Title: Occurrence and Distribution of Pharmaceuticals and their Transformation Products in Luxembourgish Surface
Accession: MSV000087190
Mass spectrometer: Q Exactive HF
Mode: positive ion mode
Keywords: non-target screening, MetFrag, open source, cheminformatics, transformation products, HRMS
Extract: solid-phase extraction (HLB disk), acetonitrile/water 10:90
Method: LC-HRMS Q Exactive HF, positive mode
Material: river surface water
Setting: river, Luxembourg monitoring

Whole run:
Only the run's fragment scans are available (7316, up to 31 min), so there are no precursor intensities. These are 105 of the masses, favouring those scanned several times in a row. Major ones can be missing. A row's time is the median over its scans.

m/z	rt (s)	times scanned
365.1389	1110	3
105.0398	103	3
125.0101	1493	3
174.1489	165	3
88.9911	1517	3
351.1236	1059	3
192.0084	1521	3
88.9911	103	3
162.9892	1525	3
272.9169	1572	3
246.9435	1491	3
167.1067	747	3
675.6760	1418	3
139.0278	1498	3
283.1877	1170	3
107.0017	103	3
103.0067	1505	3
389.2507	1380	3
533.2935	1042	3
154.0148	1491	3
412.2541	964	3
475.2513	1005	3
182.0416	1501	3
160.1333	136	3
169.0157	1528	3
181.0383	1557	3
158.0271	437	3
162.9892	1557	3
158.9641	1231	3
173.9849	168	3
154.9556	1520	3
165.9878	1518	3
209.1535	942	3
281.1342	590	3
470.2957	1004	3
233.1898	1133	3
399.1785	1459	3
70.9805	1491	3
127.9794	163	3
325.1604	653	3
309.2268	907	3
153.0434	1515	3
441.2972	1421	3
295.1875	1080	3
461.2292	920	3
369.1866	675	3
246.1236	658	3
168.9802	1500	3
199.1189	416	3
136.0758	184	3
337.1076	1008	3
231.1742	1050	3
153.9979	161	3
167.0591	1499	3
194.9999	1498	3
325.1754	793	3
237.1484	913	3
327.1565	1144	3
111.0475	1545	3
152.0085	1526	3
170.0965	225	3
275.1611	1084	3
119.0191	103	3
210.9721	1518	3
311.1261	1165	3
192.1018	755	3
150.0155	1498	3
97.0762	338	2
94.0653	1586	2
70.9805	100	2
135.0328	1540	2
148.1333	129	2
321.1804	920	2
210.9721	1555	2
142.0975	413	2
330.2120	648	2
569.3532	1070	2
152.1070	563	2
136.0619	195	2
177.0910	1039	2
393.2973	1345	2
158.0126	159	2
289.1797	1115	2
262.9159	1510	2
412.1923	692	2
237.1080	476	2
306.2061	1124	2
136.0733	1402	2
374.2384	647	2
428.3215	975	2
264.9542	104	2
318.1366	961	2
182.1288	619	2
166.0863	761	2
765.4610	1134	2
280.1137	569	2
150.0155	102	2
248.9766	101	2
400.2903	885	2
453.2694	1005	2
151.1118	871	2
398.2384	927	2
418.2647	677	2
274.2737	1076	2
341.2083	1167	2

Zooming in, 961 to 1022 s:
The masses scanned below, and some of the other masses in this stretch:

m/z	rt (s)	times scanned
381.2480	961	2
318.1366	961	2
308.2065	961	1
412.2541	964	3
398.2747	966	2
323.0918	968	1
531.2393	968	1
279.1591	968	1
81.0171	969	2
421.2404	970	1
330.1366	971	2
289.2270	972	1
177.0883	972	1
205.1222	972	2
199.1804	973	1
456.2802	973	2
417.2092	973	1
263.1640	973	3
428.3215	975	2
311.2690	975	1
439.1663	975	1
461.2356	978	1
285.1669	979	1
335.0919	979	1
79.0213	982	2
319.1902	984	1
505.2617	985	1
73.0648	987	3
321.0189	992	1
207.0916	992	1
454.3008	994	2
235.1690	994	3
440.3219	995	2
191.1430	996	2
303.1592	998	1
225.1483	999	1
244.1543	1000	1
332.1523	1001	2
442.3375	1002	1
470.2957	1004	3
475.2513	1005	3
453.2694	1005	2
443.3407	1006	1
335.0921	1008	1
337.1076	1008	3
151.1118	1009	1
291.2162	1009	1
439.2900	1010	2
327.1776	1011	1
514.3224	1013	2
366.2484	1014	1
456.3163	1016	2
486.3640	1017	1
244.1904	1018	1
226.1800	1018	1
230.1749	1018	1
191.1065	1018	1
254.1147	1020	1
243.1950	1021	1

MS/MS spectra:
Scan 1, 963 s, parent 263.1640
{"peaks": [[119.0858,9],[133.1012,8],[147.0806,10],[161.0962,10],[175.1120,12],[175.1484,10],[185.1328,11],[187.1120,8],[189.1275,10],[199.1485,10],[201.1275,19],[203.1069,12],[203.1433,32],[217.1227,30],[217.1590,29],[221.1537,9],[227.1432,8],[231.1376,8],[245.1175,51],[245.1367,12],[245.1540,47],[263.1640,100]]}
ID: Ion formula C16H23O3+; adduct and structure open. Confidence 1.00.
Peak assignments: 263.1640 = C16H23O3+ (precursor); 245.1540 = C16H21O2+ (H2O lost); 231.1376 = C15H19O2+ (CH4O lost); 227.1432 = C16H19O+ (2 H2O lost); 221.1537 = C14H21O2+ (C2H2O lost); 217.1590 = C15H21O+ (CH2O2 lost); 217.1227 = C14H17O2+ (C2H6O lost); 203.1433 = C14H19O+ (C2H4O2 lost); 203.1069 = C13H15O2+ (C3H8O lost); 201.1275 = C14H17O+ (C2H6O2 lost); 199.1485 = C15H19+ (CH2O2 + H2O lost); 189.1275 = C13H17O+ (C3H6O2 lost); 187.1120 = C13H15O+ (C3H8O2 lost); 185.1328 = C14H17+ (C2H6O3 lost); 175.1484 = C13H19+ (C3H4O3 lost); 175.1120 = C12H15O+ (C4H8O2 lost); 161.0962 = C11H13O+ (C5H10O2 lost); 147.0806 = C10H11O+ (C6H12O2 lost); 133.1012 = C10H13+ (C6H10O3 lost); 119.0858 = C9H11+ (C7H12O3 lost)

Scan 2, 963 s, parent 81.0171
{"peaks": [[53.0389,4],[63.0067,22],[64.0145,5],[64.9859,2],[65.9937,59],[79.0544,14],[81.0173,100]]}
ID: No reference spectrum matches. No confident formula. Precursor loses H2O to 63.0067.

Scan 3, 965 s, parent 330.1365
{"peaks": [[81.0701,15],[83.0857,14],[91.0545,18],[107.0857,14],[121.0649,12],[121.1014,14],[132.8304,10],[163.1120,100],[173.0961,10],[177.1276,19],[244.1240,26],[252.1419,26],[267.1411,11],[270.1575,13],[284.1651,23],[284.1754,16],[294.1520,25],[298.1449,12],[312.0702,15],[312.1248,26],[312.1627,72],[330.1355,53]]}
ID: Ion formula probably C15H24NO5S+. This scan alone may not settle the call.

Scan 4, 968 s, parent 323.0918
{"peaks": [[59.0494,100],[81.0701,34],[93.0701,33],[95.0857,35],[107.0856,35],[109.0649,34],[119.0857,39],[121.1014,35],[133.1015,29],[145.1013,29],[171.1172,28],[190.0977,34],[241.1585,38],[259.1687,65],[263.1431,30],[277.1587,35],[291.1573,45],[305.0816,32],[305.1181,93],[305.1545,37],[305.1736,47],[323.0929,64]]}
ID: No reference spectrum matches. No confident formula. Precursor loses H2O to 305.0816. Low-mass fragments fit 121.1014 C9H13+, 119.0857 C9H11+, 109.0649 C7H9O+, 107.0856 C8H11+, 95.0857 C7H11+, 93.0701 C7H9+, 81.0701 C6H9+, 59.0494 C3H7O+.

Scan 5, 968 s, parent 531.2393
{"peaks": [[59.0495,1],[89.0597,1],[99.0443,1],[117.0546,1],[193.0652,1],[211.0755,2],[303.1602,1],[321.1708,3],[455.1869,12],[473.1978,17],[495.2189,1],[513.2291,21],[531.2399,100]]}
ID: Ion C33H31N4O3+, likely [M+H]+ of C33H30N4O3; structure open. Confidence 0.79. Likely class: Benzimidazoles.
Ranked candidates for C33H30N4O3 [M+H]+: CCC(O)c1nc2c(C)cc(-c3nc4ccccc4n3C)cc2n1Cc1ccc(-c2ccccc2C(=O)O)cc1 (in silico), p=7%; Cc1cc(-c2nc3ccccc3n2C)cc2c1nc(C(C)(C)O)n2Cc1ccc(-c2ccccc2C(=O)O)cc1 (in silico), p=4%; something else, p=89%
Peak assignments: 531.2399 = C33H31N4O3+ (precursor); 513.2291 = C33H29N4O2+ (H2O lost); 473.1978 = C30H25N4O2+ (C3H6O lost); 455.1869 = C30H23N4O+ (C3H8O2 lost); 321.1708 = C19H21N4O+; 303.1602 = C19H19N4+; 211.0755 = C14H11O2+; 117.0546 = C5H9O3+

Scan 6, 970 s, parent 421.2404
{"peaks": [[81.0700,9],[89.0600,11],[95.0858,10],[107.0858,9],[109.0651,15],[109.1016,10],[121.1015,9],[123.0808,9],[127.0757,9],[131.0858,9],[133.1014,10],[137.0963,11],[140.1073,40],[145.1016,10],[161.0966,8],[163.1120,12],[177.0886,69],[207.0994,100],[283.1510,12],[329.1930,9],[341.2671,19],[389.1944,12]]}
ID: [M+H]+ of C16H32N6O7, probably COCOCN(COC)c1nc(N(COC)COC)nc(N(COC)COC)n1. This scan alone may not settle the call. Confidence 0.70.
Ranked candidates for C16H32N6O7 [M+H]+: COCOCN(COC)c1nc(N(COC)COC)nc(N(COC)COC)n1, p=70%; something else, p=30%
Peak assignments: 329.1930 = C13H25N6O4+ (C3H8O3 lost); 283.1510 = C10H23N2O7+ (C6H10N4 lost); 207.0994 = C8H11N6O+; 177.0886 = C7H9N6+; 163.1120 = C11H15O+; 161.0966 = C11H13O+; 145.1016 = C11H13+; 140.1073 = C8H14NO+; 137.0963 = C9H13O+; 133.1014 = C10H13+; 131.0858 = C10H11+; 127.0757 = C7H11O2+; 123.0808 = C8H11O+; 121.1015 = C9H13+; 109.1016 = C8H13+; 109.0651 = C7H9O+; 107.0858 = C8H11+; 95.0858 = C7H11+; 89.0600 = C4H9O2+; 81.0700 = C6H9+

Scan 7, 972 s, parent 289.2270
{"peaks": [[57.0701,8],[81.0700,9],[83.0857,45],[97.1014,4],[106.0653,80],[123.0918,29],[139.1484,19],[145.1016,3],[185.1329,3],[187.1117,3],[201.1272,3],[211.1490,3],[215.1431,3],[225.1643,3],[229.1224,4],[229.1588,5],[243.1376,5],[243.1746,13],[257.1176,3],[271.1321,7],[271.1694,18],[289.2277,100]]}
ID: Ion formula probably C18H29N2O+. Confidence 0.68.
Ranked candidates for C18H28N2O [M+H]+: CC1CCC(C(C)C)C(C(=O)NCCc2ccccn2)C1, p=43%; something else, p=57%
Peak assignments: 289.2277 = C18H29N2O+ (precursor); 243.1746 = C17H23O+ (CH6N2 lost); 229.1588 = C16H21O+ (C2H8N2 lost); 215.1431 = C15H19O+ (C3H10N2 lost); 187.1117 = C13H15O+ (C5H14N2 lost); 145.1016 = C11H13+ (C7H16N2O lost); 139.1484 = C10H19+ (C8H10N2O lost); 123.0918 = C7H11N2+ (C11H18O lost); 106.0653 = C7H8N+ (C11H21NO lost); 97.1014 = C7H13+ (C11H16N2O lost); 83.0857 = C6H11+; 81.0700 = C6H9+; 57.0701 = C4H9+

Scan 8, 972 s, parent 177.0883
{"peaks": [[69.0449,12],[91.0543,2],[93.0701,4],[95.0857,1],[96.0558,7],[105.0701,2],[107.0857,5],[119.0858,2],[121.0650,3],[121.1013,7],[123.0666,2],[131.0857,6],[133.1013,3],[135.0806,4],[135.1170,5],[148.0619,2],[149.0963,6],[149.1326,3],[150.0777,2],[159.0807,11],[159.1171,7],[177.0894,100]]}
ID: Ion formula probably C7H9N6+. This spectrum alone may not be enough to confirm it.

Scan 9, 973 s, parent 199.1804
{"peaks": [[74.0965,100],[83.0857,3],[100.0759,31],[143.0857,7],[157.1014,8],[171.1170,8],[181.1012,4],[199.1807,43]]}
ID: [M+H]+ of C11H22N2O; a weak lead is 3-cyclohexyl-1,1-diethylurea, CCN(CC)C(=O)NC1CCCCC1 or something close to it. Confidence 0.50.
Ranked candidates for C11H22N2O [M+H]+: 3-cyclohexyl-1,1-diethylurea, CCN(CC)C(=O)NC1CCCCC1, p=27%; something else, p=73%
Peak assignments: 199.1807 = C11H23N2O+ (precursor); 100.0759 = C5H10NO+ (C6H13N lost); 74.0965 = C4H12N+ (C7H11NO lost)

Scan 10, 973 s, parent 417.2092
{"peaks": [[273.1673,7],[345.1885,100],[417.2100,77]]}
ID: Ion C18H34NaO9+, likely [M+Na]+ of C18H34O9; structure open. Confidence 0.88.
Ranked candidates for C18H34O9 [M+Na]+: C=CCOCCOCCOCCOCCOCCOCCOCCC(=O)O, p=18%; something else, p=82%
Peak assignments: 417.2100 = C18H34NaO9+ (precursor); 345.1885 = C15H30NaO7+ (C3H4O2 lost); 273.1673 = C12H26NaO5+ (C6H8O4 lost)

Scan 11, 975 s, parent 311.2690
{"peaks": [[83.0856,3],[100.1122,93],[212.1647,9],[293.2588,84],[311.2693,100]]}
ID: [M+H]+ of C18H34N2O2; best candidate, uncertain: 1,8-diazacycloicosane-9,20-dione, O=C1CCCCCCCCCCC(=O)NCCCCCCN1. Confidence 0.52.
Ranked candidates for C18H34N2O2 [M+H]+: 1,8-diazacycloicosane-9,20-dione, O=C1CCCCCCCCCCC(=O)NCCCCCCN1, p=52%; something else, p=48%
Peak assignments: 311.2693 = C18H35N2O2+ (precursor); 293.2588 = C18H33N2O+ (H2O lost); 212.1647 = C12H22NO2+ (C6H13N lost); 100.1122 = C6H14N+

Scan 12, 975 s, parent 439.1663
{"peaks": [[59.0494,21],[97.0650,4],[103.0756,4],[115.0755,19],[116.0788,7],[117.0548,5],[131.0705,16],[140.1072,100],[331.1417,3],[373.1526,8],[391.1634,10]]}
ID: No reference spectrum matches. Tentative formulas, best first: C17H32N2O7PS+ 0.55; C22H28N2NaO4S+ 0.09. If C17H32N2O7PS+: assigned product ions: 391.1634 C16H28N2O7P+, 373.1526 C16H26N2O6P+, 140.1072 C8H14NO+, 131.0705 C6H11O3+, 117.0548 C5H9O3+, 115.0755 C6H11O2+, 59.0494 C3H7O+.

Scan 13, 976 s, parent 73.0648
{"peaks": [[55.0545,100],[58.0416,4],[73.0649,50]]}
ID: Ion C4H9O+, likely [M+H]+ of C4H8O; structure open. Confidence 0.95.
Ranked candidates for C4H8O [M+H]+: Butanone, CCC(C)=O, p=47%; 2-methylpropanal, CC(C)C=O, p=11%; something else, p=42%
Peak assignments: 73.0649 = C4H9O+ (precursor); 55.0545 = C4H7+ (H2O lost)

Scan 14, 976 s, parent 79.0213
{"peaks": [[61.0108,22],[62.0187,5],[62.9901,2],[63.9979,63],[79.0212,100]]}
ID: Dimethyl sulfoxide, C[S+](C)[O-]; C2H6OS, [M+H]+. No standard was run. Confidence 0.90.
Ranked candidates for C2H6OS [M+H]+: Dimethyl sulfoxide, C[S+](C)[O-], p=90%; something else, p=10%
Peak assignments: 79.0212 = C2H7OS+ (precursor); 61.0108 = C2H5S+ (H2O lost)

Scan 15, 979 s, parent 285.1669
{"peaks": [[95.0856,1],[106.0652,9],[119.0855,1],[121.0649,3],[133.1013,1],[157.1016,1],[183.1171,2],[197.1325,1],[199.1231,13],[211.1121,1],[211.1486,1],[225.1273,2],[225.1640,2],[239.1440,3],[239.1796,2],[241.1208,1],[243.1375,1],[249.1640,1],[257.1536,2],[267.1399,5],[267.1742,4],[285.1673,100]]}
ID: Probably not a sample metabolite as such: calcium adduct ion, CaC13H29N2S+. Confidence 0.52.

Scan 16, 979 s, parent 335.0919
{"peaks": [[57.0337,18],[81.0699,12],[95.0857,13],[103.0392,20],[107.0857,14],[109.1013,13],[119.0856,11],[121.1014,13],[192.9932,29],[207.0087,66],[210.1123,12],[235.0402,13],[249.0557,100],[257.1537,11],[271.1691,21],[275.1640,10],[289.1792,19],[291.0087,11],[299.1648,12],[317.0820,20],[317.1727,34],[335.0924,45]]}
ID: Ion formula probably C15H20NaO5S+. Another ion of the same compound would help confirm this. Confidence 0.87.
Peak assignments: 335.0924 = C15H20NaO5S+ (precursor); 317.0820 = C15H18NaO4S+ (H2O lost); 249.0557 = C11H14NaO3S+ (C4H6O2 lost); 235.0402 = C10H12NaO3S+ (C5H8O2 lost); 207.0087 = C8H8NaO3S+ (C7H12O2 lost); 192.9932 = C7H6NaO3S+ (C8H14O2 lost); 121.1014 = C9H13+; 119.0856 = C9H11+; 109.1013 = C8H13+; 107.0857 = C8H11+; 103.0392 = C4H7O3+; 95.0857 = C7H11+; 81.0699 = C6H9+; 57.0337 = C3H5O+

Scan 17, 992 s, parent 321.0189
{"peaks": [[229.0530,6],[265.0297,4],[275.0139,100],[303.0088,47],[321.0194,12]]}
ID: [M+H]+ of C15H10Cl2N2O2, probably lorazepam, O=C1Nc2ccc(Cl)cc2C(c2ccccc2Cl)=NC1O. Confidence 0.72. Likely class: Benzodiazepines.
Ranked candidates for C15H10Cl2N2O2 [M+H]+: lorazepam, O=C1Nc2ccc(Cl)cc2C(c2ccccc2Cl)=NC1O, p=72%; 3,7-dichloro-4-hydroxy-5-phenyl-3H-1,4-benzodiazepin-2-one, O=C1N=c2ccc(Cl)cc2=C(c2ccccc2)N(O)C1Cl, p=8%; O=C1Cc2ccc(Cl)nc2C(c2ccccc2Cl)=NC1O, p=5%; O=C1C(O)N=C(c2ccccc2Cl)c2ccccc2N1Cl, p=3%; something else, p=12%
Peak assignments: 321.0194 = C15H11Cl2N2O2+ (precursor); 303.0088 = C15H9Cl2N2O+ (H2O lost); 275.0139 = C14H9Cl2N2+ (CH2O2 lost); 229.0530 = C13H10ClN2+ (C2HClO2 lost)

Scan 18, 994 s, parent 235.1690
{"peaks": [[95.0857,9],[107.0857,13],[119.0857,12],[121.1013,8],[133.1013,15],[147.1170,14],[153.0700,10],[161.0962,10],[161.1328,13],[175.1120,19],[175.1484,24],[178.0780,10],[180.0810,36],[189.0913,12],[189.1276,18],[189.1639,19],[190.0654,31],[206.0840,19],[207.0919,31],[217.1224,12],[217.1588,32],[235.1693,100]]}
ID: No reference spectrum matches. No confident formula. Precursor loses H2O to 217.1588, CH2O2 to 189.1639, C2H6O to 189.1276, C2H4O2 to 175.1484. Low-mass fragments fit 161.1328 C12H17+, 147.1170 C11H15+, 133.1013 C10H13+, 121.1013 C9H13+, 119.0857 C9H11+, 107.0857 C8H11+, 95.0857 C7H11+.

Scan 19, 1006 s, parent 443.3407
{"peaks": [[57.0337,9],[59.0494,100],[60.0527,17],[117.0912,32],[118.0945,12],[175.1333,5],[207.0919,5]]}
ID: [M+NH4]+ of C21H44O8, probably PPG (7), CC(O)COC(C)COC(C)COC(C)COC(C)COC(C)COC(C)CO. Confidence 0.85. Likely class: Organooxygen compounds. What was isolated is the M+1 isotope of that ion.

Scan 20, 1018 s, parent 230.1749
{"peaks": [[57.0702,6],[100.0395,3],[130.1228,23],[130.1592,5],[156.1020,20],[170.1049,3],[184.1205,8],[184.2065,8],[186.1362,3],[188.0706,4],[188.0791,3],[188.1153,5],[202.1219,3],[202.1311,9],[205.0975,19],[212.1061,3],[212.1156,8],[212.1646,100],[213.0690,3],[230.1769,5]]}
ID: Ion C12H24NO3+, likely [M+H]+ of C12H23NO3; structure open. Confidence 0.86.
Peak assignments: 230.1769 = C12H24NO3+ (precursor); 212.1646 = C12H22NO2+ (H2O lost); 156.1020 = C8H14NO2+ (C4H10O lost); 130.1592 = C8H20N+ (C4H4O3 lost); 130.1228 = C7H16NO+ (C5H8O2 lost); 57.0702 = C4H9+ (C8H15NO3 lost)

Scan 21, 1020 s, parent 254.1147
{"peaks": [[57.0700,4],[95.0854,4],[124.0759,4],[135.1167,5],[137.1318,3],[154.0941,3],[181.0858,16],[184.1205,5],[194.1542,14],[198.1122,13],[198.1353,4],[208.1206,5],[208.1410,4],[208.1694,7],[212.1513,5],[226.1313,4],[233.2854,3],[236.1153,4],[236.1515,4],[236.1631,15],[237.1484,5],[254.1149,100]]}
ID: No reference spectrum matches. No confident formula. Low-mass fragments fit 135.1167 C10H15+, 124.0759 C7H10NO+, 95.0854 C7H11+, 57.0700 C4H9+.

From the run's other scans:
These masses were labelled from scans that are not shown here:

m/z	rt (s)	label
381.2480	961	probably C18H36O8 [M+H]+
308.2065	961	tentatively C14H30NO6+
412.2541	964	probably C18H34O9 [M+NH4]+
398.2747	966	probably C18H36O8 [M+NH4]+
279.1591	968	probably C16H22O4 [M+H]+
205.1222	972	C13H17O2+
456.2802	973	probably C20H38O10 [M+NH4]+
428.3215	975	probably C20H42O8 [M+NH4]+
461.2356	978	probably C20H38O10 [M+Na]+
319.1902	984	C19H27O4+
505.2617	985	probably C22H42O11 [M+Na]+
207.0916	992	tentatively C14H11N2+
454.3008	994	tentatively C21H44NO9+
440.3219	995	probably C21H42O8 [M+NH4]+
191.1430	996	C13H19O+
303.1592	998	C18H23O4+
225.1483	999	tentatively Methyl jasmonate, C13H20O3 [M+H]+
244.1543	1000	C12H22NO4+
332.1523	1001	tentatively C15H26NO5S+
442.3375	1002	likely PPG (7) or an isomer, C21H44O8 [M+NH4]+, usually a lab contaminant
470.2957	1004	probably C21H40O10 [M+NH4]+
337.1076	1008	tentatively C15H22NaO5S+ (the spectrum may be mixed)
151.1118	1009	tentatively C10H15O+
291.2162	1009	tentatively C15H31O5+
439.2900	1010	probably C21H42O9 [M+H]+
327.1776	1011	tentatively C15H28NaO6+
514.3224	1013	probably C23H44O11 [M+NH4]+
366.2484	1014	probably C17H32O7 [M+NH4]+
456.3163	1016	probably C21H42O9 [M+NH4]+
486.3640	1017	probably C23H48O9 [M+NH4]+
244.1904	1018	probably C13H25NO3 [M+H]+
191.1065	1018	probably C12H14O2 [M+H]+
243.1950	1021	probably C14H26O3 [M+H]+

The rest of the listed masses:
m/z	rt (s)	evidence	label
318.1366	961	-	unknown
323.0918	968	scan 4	unknown
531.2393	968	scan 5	probably C33H30N4O3 [M+H]+
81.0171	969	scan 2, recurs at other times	unknown (perhaps background, or a peak's tail)
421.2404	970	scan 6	likely COCOCN(COC)c1nc(N(COC)COC)nc(N(COC)COC)n1, C16H32N6O7 [M+H]+, usually a lab contaminant
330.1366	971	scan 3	tentatively C15H24NO5S+
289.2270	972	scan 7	tentatively C18H29N2O+
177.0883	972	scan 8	tentatively C7H9N6+
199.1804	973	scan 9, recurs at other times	tentatively 3-cyclohexyl-1,1-diethylurea or an isomer, C11H22N2O [M+H]+ (perhaps background, or a peak's tail)
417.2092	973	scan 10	probably C18H34O9 [M+Na]+
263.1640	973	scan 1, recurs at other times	C16H23O3+ (perhaps background, or a peak's tail)
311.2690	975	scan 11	tentatively 1,8-diazacycloicosane-9,20-dione, C18H34N2O2 [M+H]+, usually a lab contaminant
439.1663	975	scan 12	unknown
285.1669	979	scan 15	probably a calcium adduct ion
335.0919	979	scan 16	tentatively C15H20NaO5S+
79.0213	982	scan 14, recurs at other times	Dimethyl sulfoxide, C2H6OS [M+H]+, usually a lab contaminant (perhaps background, or a peak's tail)
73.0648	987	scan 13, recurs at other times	probably C4H8O [M+H]+ (perhaps background, or a peak's tail)
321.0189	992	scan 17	likely lorazepam, C15H10Cl2N2O2 [M+H]+
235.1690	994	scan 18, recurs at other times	unknown (perhaps background, or a peak's tail)
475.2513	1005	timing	probably [M+Na]+ of the molecule that gives 470.2957 (C21H40O10)
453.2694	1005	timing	probably [M+H]+ of the molecule that gives 470.2957 (C21H40O10)
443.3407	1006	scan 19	perhaps an isotope peak of C21H48NO8+
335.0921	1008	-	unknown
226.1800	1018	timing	probably [M+H-H2O]+ of the molecule that gives 244.1904 (C13H25NO3)
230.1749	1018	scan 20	probably C12H23NO3 [M+H]+
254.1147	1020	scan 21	unknown

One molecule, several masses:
- At 1004 s, 3 masses probably come from one molecule, C21H40O10: 470.2957 [M+NH4]+, 453.2694 [M+H]+ and 475.2513 [M+Na]+.
- At 1018 s, 2 masses probably come from one molecule, C13H25NO3: 244.1904 [M+H]+ and 226.1800 [M+H-H2O]+.